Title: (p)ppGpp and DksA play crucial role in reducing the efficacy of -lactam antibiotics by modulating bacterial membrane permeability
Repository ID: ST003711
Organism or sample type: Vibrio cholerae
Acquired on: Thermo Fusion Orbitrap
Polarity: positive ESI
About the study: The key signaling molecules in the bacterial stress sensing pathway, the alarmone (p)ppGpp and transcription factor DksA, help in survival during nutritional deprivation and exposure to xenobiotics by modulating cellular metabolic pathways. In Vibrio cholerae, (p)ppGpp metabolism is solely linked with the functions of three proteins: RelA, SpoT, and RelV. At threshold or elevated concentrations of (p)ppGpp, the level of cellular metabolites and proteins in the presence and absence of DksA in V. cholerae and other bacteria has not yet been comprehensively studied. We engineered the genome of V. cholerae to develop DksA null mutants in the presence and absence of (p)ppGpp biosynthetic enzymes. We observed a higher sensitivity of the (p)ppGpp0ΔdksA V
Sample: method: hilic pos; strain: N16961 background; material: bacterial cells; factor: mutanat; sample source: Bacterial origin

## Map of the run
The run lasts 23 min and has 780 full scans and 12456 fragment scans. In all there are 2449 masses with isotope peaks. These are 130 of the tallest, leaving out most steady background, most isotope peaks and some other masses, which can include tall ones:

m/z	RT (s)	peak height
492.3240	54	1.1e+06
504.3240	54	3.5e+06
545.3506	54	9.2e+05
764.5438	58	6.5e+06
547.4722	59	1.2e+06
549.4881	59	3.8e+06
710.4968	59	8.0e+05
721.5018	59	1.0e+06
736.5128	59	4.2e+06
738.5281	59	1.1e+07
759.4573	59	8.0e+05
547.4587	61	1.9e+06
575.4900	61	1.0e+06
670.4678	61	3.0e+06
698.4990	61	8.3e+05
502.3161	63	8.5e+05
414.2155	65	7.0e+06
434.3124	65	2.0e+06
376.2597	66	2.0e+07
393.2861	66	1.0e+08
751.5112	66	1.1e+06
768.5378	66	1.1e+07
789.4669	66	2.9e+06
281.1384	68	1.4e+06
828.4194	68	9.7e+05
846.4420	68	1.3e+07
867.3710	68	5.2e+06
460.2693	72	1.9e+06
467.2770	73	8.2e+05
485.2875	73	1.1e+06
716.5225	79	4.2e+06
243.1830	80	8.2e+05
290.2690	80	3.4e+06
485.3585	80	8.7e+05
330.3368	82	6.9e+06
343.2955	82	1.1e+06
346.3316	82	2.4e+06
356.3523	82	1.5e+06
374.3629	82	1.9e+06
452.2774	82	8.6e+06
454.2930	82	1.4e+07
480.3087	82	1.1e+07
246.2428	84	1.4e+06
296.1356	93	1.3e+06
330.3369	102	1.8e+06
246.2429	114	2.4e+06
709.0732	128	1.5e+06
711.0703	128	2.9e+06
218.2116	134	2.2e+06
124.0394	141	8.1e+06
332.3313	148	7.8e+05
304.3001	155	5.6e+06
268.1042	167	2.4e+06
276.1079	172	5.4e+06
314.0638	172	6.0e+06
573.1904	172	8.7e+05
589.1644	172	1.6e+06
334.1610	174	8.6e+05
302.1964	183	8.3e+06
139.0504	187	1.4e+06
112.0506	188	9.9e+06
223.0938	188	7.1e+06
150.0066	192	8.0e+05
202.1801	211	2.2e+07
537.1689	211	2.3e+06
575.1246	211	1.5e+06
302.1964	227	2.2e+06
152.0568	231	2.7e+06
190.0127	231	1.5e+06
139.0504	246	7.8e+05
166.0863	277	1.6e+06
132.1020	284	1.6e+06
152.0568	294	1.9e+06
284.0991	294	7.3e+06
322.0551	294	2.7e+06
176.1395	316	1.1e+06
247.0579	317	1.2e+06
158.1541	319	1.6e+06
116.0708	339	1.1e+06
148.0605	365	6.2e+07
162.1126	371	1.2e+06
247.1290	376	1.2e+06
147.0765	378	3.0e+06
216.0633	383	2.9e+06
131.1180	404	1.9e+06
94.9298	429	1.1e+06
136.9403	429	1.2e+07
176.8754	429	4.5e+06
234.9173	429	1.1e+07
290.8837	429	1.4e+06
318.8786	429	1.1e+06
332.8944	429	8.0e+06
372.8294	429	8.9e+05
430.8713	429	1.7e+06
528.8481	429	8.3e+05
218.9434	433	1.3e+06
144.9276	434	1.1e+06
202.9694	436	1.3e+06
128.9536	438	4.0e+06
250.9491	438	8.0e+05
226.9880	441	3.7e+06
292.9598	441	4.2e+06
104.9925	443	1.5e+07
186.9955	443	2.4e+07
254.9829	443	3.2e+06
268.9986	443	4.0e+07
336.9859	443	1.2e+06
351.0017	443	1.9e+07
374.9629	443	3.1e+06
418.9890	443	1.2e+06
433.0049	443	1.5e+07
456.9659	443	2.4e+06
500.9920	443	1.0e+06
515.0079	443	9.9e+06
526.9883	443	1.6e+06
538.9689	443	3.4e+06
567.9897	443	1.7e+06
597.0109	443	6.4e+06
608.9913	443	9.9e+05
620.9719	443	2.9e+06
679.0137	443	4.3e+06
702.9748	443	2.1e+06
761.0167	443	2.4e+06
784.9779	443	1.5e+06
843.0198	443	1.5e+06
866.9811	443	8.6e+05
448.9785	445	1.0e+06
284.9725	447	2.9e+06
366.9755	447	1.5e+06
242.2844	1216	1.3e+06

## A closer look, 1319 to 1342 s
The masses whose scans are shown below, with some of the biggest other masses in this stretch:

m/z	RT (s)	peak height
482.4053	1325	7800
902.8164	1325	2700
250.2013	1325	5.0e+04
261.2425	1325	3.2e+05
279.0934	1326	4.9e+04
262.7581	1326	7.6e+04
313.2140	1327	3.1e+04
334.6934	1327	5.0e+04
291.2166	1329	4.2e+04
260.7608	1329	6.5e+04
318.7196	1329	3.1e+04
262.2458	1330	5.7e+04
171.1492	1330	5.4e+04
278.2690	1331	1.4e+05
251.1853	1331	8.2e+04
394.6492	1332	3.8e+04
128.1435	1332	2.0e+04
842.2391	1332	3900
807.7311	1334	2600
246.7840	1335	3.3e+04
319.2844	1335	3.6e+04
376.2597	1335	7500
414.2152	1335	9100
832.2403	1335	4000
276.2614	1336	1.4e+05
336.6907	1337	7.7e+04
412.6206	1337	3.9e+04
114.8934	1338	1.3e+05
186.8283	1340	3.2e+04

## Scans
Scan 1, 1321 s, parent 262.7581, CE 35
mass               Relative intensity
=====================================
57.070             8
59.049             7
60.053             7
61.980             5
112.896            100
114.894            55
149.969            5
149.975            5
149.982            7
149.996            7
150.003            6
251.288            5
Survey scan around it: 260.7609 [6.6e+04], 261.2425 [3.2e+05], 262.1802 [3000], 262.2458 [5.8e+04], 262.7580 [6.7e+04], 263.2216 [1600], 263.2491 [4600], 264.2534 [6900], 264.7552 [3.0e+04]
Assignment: Unknown. The spectrum may be mixed.

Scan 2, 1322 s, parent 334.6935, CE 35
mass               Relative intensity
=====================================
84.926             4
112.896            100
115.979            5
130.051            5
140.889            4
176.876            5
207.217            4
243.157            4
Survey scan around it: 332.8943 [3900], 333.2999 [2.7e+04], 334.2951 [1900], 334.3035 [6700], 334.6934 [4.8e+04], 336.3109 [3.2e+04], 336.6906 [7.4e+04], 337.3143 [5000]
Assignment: Reads as inorganic or metal-containing ion. Estimated probability 0.65.

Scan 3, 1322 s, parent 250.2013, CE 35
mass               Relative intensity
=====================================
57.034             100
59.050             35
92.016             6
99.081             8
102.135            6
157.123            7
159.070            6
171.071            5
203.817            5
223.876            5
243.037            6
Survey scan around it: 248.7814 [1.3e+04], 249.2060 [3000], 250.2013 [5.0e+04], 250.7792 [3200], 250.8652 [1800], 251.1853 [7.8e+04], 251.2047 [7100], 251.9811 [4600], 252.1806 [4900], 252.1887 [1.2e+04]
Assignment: Ion formula probably C12H28NO4+. Estimated probability 0.67.
Peak assignments:
  57.034 = C3H5O+
  59.050 = C3H7O+
  99.081 = C6H11O+
  157.123 = C9H17O2+
Chance of each structure for C12H24O4 [M+NH4]+:
  C=CCOCC(C)OCC(C)OCC(C)O, p=0.31
  2-[2-(2-prop-2-enoxypropoxy)propoxy]propan-1-ol, C=CCOC(C)COC(C)COC(C)CO, p=0.05
  something else, p=0.64

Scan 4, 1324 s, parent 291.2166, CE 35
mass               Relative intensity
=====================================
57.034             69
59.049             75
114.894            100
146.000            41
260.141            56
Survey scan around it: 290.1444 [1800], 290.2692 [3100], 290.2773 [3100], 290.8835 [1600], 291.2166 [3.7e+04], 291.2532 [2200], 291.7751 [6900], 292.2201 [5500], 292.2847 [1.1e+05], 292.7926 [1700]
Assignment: Ion formula probably C15H31O5+. A better scan would help confirm this.

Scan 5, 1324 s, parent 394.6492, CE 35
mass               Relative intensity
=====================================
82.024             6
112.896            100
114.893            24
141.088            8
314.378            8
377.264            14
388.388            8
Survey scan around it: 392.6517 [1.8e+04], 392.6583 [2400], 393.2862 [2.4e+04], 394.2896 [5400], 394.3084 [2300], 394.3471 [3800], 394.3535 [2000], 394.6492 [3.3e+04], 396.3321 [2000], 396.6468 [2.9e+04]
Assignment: Reads as inorganic or metal-containing ion. A better scan would help confirm this. Estimated probability 0.78.

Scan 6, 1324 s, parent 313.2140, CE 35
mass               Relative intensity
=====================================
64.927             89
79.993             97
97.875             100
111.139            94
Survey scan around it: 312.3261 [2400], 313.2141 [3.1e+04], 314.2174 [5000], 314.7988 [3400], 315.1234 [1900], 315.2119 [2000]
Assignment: Composition C16H34KO3+; not identified further. Another ion of the same compound would help confirm this. Some main peaks are unassigned, so the spectrum may be mixed.

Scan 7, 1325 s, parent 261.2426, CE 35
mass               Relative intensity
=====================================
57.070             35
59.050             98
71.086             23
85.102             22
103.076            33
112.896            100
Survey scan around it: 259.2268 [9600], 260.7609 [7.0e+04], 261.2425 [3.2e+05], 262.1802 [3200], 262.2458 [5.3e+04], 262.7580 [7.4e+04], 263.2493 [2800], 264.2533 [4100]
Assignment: C15H33O3+; most likely C15H32O3 as [M+H]+. No structure assigned. Estimated probability 0.97. Likely class: Organooxygen compounds.
Peak assignments:
  57.070 = C4H9+
  59.050 = C3H7O+
  71.086 = C5H11+
  85.102 = C6H13+
  103.076 = C5H11O2+
Chance of each structure for C15H32O3 [M+H]+:
  1-[2-(2-methoxyethoxy)ethoxy]decane, CCCCCCCCCCOCCOCCOC, p=0.45
  something else, p=0.55

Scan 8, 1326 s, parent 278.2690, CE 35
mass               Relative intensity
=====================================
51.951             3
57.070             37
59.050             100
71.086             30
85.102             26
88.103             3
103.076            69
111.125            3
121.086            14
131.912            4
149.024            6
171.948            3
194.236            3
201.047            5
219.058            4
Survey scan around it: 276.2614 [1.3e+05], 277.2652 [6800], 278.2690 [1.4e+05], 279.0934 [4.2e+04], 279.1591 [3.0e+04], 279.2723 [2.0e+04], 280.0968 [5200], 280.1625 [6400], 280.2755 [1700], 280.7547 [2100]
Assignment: [M+NH4]+ of C15H32O3; a weak lead is 1-[2-(2-methoxyethoxy)ethoxy]decane, CCCCCCCCCCOCCOCCOC or something close to it. Estimated probability 0.52. Likely class: Organooxygen compounds.
Peak assignments:
  57.070 = C4H9+
  59.050 = C3H7O+
  71.086 = C5H11+
  85.102 = C6H13+
  103.076 = C5H11O2+
  121.086 = C5H13O3+

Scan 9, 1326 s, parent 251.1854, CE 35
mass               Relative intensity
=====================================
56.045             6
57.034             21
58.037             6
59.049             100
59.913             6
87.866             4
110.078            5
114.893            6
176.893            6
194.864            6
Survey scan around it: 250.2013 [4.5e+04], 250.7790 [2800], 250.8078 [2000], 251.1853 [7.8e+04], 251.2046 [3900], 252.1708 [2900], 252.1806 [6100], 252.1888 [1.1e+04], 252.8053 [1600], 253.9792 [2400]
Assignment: Tentatively Tetrapropylene glycol, CC(O)COC(C)COC(C)COC(C)CO (C12H26O5, [M+H]+). Estimated probability 0.65.
Peak assignments:
  57.034 = C3H5O+
  59.049 = C3H7O+
Chance of each structure for C12H26O5 [M+H]+:
  Tetrapropylene glycol, CC(O)COC(C)COC(C)COC(C)CO, p=0.65
  CC(O)COC(C)COCC(C)OCC(C)O, p=0.04
  something else, p=0.31

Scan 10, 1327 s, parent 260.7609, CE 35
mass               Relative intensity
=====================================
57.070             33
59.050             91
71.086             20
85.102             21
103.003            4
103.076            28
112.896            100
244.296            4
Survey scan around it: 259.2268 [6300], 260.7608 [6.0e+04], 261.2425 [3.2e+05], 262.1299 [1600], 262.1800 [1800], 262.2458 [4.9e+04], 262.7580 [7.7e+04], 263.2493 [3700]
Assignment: No annotation. The spectrum may be mixed.

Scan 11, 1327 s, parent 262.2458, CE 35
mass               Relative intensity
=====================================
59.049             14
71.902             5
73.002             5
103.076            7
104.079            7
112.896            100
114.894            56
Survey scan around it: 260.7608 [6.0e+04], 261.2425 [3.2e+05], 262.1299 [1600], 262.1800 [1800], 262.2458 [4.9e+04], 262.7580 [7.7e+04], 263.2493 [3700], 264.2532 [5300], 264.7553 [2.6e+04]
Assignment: Composition C15H33O3+; not identified further. What was isolated is the M+1 isotope of that ion. The spectrum may be mixed.

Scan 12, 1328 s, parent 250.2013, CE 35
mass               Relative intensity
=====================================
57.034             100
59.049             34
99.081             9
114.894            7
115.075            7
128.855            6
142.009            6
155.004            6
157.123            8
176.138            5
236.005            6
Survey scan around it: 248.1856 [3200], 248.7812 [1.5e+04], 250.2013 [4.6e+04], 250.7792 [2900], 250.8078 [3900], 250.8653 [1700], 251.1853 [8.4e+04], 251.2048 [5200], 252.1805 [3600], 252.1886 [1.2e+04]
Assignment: Ion formula probably C12H28NO4+. Estimated probability 0.67.
Peak assignments:
  57.034 = C3H5O+
  59.049 = C3H7O+
  99.081 = C6H11O+
  115.075 = C6H11O2+
  157.123 = C9H17O2+
Chance of each structure for C12H24O4 [M+NH4]+:
  C=CCOCC(C)OCC(C)OCC(C)O, p=0.31
  2-[2-(2-prop-2-enoxypropoxy)propoxy]propan-1-ol, C=CCOC(C)COC(C)COC(C)CO, p=0.05
  something else, p=0.64

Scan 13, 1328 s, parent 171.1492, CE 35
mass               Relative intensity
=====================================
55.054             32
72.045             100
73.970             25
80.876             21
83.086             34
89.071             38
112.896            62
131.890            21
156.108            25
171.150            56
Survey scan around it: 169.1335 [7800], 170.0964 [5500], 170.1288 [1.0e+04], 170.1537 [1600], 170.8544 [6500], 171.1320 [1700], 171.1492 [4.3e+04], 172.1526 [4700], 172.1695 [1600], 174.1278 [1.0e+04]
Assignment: Tentatively 3-Cyclohexyl-1,1-dimethylurea, CN(C)C(=O)NC1CCCCC1 (C9H18N2O, [M+H]+). Estimated probability 0.58.
Peak assignments:
  55.054 = C4H7+
  72.045 = C3H6NO+ loss of C6H13N
  83.086 = C6H11+ loss of C3H8N2O
  89.071 = C3H9N2O+ loss of C6H10
  171.150 = C9H19N2O+ (precursor)
Chance of each structure for C9H18N2O [M+H]+:
  3-Cyclohexyl-1,1-dimethylurea, CN(C)C(=O)NC1CCCCC1, p=0.58
  N,N,4,4,6-pentamethyl-5,6-dihydro-1,3-oxazin-2-amine, CC1CC(C)(C)N=C(N(C)C)O1, p=0.05
  something else, p=0.37

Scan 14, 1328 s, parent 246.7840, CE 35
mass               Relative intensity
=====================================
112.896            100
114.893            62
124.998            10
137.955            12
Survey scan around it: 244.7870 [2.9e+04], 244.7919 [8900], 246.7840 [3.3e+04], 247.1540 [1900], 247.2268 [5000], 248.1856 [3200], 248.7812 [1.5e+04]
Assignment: Reads as inorganic or metal-containing ion. Estimated probability 0.65.

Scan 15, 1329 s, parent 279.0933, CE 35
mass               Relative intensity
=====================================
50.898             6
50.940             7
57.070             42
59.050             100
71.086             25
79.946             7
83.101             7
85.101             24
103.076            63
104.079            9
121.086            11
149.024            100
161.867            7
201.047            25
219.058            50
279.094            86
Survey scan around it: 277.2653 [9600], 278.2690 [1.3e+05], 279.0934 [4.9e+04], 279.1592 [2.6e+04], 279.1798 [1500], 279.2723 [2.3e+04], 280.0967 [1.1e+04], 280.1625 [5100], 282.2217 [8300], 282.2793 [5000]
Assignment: Ion formula probably C18H16OP+. The spectrum may be mixed.

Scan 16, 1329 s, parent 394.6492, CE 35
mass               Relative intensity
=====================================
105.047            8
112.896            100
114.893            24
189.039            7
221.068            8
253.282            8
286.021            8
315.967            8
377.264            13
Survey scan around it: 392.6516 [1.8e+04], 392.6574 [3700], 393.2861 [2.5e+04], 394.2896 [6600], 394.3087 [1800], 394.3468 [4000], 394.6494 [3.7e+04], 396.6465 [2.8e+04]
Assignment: Reads as inorganic or metal-containing ion. A better scan would help confirm this. Estimated probability 0.78.

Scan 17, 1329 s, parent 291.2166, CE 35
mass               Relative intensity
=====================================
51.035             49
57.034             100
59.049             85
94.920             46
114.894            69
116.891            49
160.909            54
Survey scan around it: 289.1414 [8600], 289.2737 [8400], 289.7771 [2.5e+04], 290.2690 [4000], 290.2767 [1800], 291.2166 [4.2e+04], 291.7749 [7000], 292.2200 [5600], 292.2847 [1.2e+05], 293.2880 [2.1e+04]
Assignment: Ion formula probably C15H31O5+. Some main peaks are unassigned, so the spectrum may be mixed.

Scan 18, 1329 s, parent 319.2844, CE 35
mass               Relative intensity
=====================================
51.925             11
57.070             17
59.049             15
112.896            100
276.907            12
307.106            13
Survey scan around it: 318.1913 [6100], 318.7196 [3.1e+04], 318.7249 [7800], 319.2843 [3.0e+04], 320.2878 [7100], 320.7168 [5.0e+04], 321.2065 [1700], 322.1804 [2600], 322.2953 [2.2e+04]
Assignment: Not annotated. The spectrum may be mixed.

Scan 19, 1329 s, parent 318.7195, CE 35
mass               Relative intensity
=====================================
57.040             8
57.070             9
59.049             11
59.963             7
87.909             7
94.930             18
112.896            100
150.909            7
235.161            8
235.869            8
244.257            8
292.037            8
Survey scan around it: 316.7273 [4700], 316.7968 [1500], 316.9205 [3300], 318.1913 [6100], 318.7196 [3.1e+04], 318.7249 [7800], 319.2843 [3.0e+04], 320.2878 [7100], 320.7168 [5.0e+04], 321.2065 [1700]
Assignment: Reads as inorganic or metal-containing ion. A better scan would help confirm this. Estimated probability 0.78. The spectrum may be mixed.

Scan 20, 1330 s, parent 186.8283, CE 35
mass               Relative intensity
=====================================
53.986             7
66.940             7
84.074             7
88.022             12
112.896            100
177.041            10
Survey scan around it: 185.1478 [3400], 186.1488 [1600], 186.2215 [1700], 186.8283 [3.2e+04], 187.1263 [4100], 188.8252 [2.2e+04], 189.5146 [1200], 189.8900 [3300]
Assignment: Reads as inorganic or metal-containing ion. Estimated probability 0.65.

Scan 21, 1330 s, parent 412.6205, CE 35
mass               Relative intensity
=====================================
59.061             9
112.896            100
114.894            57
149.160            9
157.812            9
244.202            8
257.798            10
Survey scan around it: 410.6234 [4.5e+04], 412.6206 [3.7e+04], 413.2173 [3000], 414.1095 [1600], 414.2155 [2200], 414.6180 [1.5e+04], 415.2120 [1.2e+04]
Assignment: Reads as inorganic or metal-containing ion. Estimated probability 0.65.

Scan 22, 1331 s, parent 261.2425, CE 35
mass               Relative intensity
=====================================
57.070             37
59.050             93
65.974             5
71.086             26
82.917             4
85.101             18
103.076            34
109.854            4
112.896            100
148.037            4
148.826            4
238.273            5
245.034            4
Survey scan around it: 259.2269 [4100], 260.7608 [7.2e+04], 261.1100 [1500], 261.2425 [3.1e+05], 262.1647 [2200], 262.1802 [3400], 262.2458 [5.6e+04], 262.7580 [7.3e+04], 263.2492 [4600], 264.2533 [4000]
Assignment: C15H33O3+; most likely C15H32O3 as [M+H]+. No structure assigned. Estimated probability 0.96. Likely class: Organooxygen compounds.
Peak assignments:
  57.070 = C4H9+
  59.050 = C3H7O+
  71.086 = C5H11+
  85.101 = C6H13+
  103.076 = C5H11O2+
Chance of each structure for C15H32O3 [M+H]+:
  1-[2-(2-methoxyethoxy)ethoxy]decane, CCCCCCCCCCOCCOCCOC, p=0.45
  something else, p=0.55

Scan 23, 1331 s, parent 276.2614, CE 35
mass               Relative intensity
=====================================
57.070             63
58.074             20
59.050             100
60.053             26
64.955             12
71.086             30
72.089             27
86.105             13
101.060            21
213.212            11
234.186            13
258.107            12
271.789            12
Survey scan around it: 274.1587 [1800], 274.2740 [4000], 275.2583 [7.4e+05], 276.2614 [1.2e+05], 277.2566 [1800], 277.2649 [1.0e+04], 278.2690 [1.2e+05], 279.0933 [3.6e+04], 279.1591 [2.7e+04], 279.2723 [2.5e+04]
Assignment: C16H35O3+; most likely C16H34O3 as [M+H]+. No structure assigned. What was isolated is the M+1 isotope of that ion. Estimated probability 0.92.

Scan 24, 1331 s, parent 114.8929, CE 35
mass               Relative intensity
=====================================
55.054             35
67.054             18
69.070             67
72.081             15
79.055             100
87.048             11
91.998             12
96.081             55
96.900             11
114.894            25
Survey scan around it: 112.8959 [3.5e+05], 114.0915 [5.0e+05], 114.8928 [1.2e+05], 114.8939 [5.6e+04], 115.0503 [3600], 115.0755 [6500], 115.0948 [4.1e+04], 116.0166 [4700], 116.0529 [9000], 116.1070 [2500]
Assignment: Not annotated. The spectrum may be mixed.

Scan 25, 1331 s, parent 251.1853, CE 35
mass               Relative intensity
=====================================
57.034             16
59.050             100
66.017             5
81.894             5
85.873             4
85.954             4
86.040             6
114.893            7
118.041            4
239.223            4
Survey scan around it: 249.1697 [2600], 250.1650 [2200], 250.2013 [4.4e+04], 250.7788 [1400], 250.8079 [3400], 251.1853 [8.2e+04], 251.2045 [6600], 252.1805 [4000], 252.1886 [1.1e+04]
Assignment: Tentatively Tetrapropylene glycol, CC(O)COC(C)COC(C)COC(C)CO (C12H26O5, [M+H]+). Estimated probability 0.65. Likely class: Organooxygen compounds.
Peak assignments:
  57.034 = C3H5O+
  59.050 = C3H7O+
Chance of each structure for C12H26O5 [M+H]+:
  Tetrapropylene glycol, CC(O)COC(C)COC(C)COC(C)CO, p=0.65
  something else, p=0.35

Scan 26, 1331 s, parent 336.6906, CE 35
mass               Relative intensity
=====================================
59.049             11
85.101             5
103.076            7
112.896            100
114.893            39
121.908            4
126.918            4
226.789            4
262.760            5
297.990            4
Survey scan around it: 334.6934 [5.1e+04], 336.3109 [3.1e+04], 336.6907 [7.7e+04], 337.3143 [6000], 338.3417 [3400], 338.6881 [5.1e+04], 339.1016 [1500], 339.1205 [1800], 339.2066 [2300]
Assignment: Reads as inorganic or metal-containing ion. Estimated probability 0.80.

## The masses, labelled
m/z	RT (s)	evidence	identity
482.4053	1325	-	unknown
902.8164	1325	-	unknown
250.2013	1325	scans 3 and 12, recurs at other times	tentatively C12H28NO4+ (perhaps background, or a peak's tail)
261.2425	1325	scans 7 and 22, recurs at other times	probably C15H32O3 [M+H]+ (perhaps background, or a peak's tail)
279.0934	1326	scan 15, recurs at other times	tentatively C18H16OP+ (the spectrum may be mixed) (perhaps background, or a peak's tail)
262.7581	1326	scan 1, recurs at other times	unknown (perhaps background, or a peak's tail)
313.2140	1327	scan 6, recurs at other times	probably C16H34KO3+ (the spectrum may be mixed) (perhaps background, or a peak's tail)
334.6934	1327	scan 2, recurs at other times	probably an inorganic or metal-containing ion (perhaps background, or a peak's tail)
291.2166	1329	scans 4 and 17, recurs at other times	tentatively C15H31O5+ (perhaps background, or a peak's tail)
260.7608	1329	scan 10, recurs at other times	unknown (perhaps background, or a peak's tail)
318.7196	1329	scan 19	probably an inorganic or metal-containing ion
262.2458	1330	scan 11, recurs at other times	perhaps an isotope peak of C15H33O3+ (perhaps background, or a peak's tail)
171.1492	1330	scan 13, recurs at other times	tentatively 3-Cyclohexyl-1,1-dimethylurea, C9H18N2O [M+H]+ (perhaps background, or a peak's tail)
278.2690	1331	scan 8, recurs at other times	tentatively 1-[2-(2-methoxyethoxy)ethoxy]decane or an isomer, C15H32O3 [M+NH4]+, usually a lab contaminant (perhaps background, or a peak's tail)
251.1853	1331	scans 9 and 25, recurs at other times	tentatively Tetrapropylene glycol, C12H26O5 [M+H]+, usually a lab contaminant (perhaps background, or a peak's tail)
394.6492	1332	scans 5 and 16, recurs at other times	probably an inorganic or metal-containing ion (perhaps background, or a peak's tail)
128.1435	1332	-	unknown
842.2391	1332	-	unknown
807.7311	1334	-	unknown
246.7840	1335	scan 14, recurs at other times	probably an inorganic or metal-containing ion (perhaps background, or a peak's tail)
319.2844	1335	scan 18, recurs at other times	unknown (perhaps background, or a peak's tail)
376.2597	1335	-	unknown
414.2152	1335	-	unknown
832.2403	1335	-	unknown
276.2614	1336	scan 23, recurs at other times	perhaps an isotope peak of C16H35O3+ (perhaps background, or a peak's tail)
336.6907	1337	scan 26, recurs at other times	probably an inorganic or metal-containing ion (perhaps background, or a peak's tail)
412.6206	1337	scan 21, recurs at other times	probably an inorganic or metal-containing ion (perhaps background, or a peak's tail)
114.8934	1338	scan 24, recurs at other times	unknown (perhaps background, or a peak's tail)
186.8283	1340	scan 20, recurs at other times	probably an inorganic or metal-containing ion (perhaps background, or a peak's tail)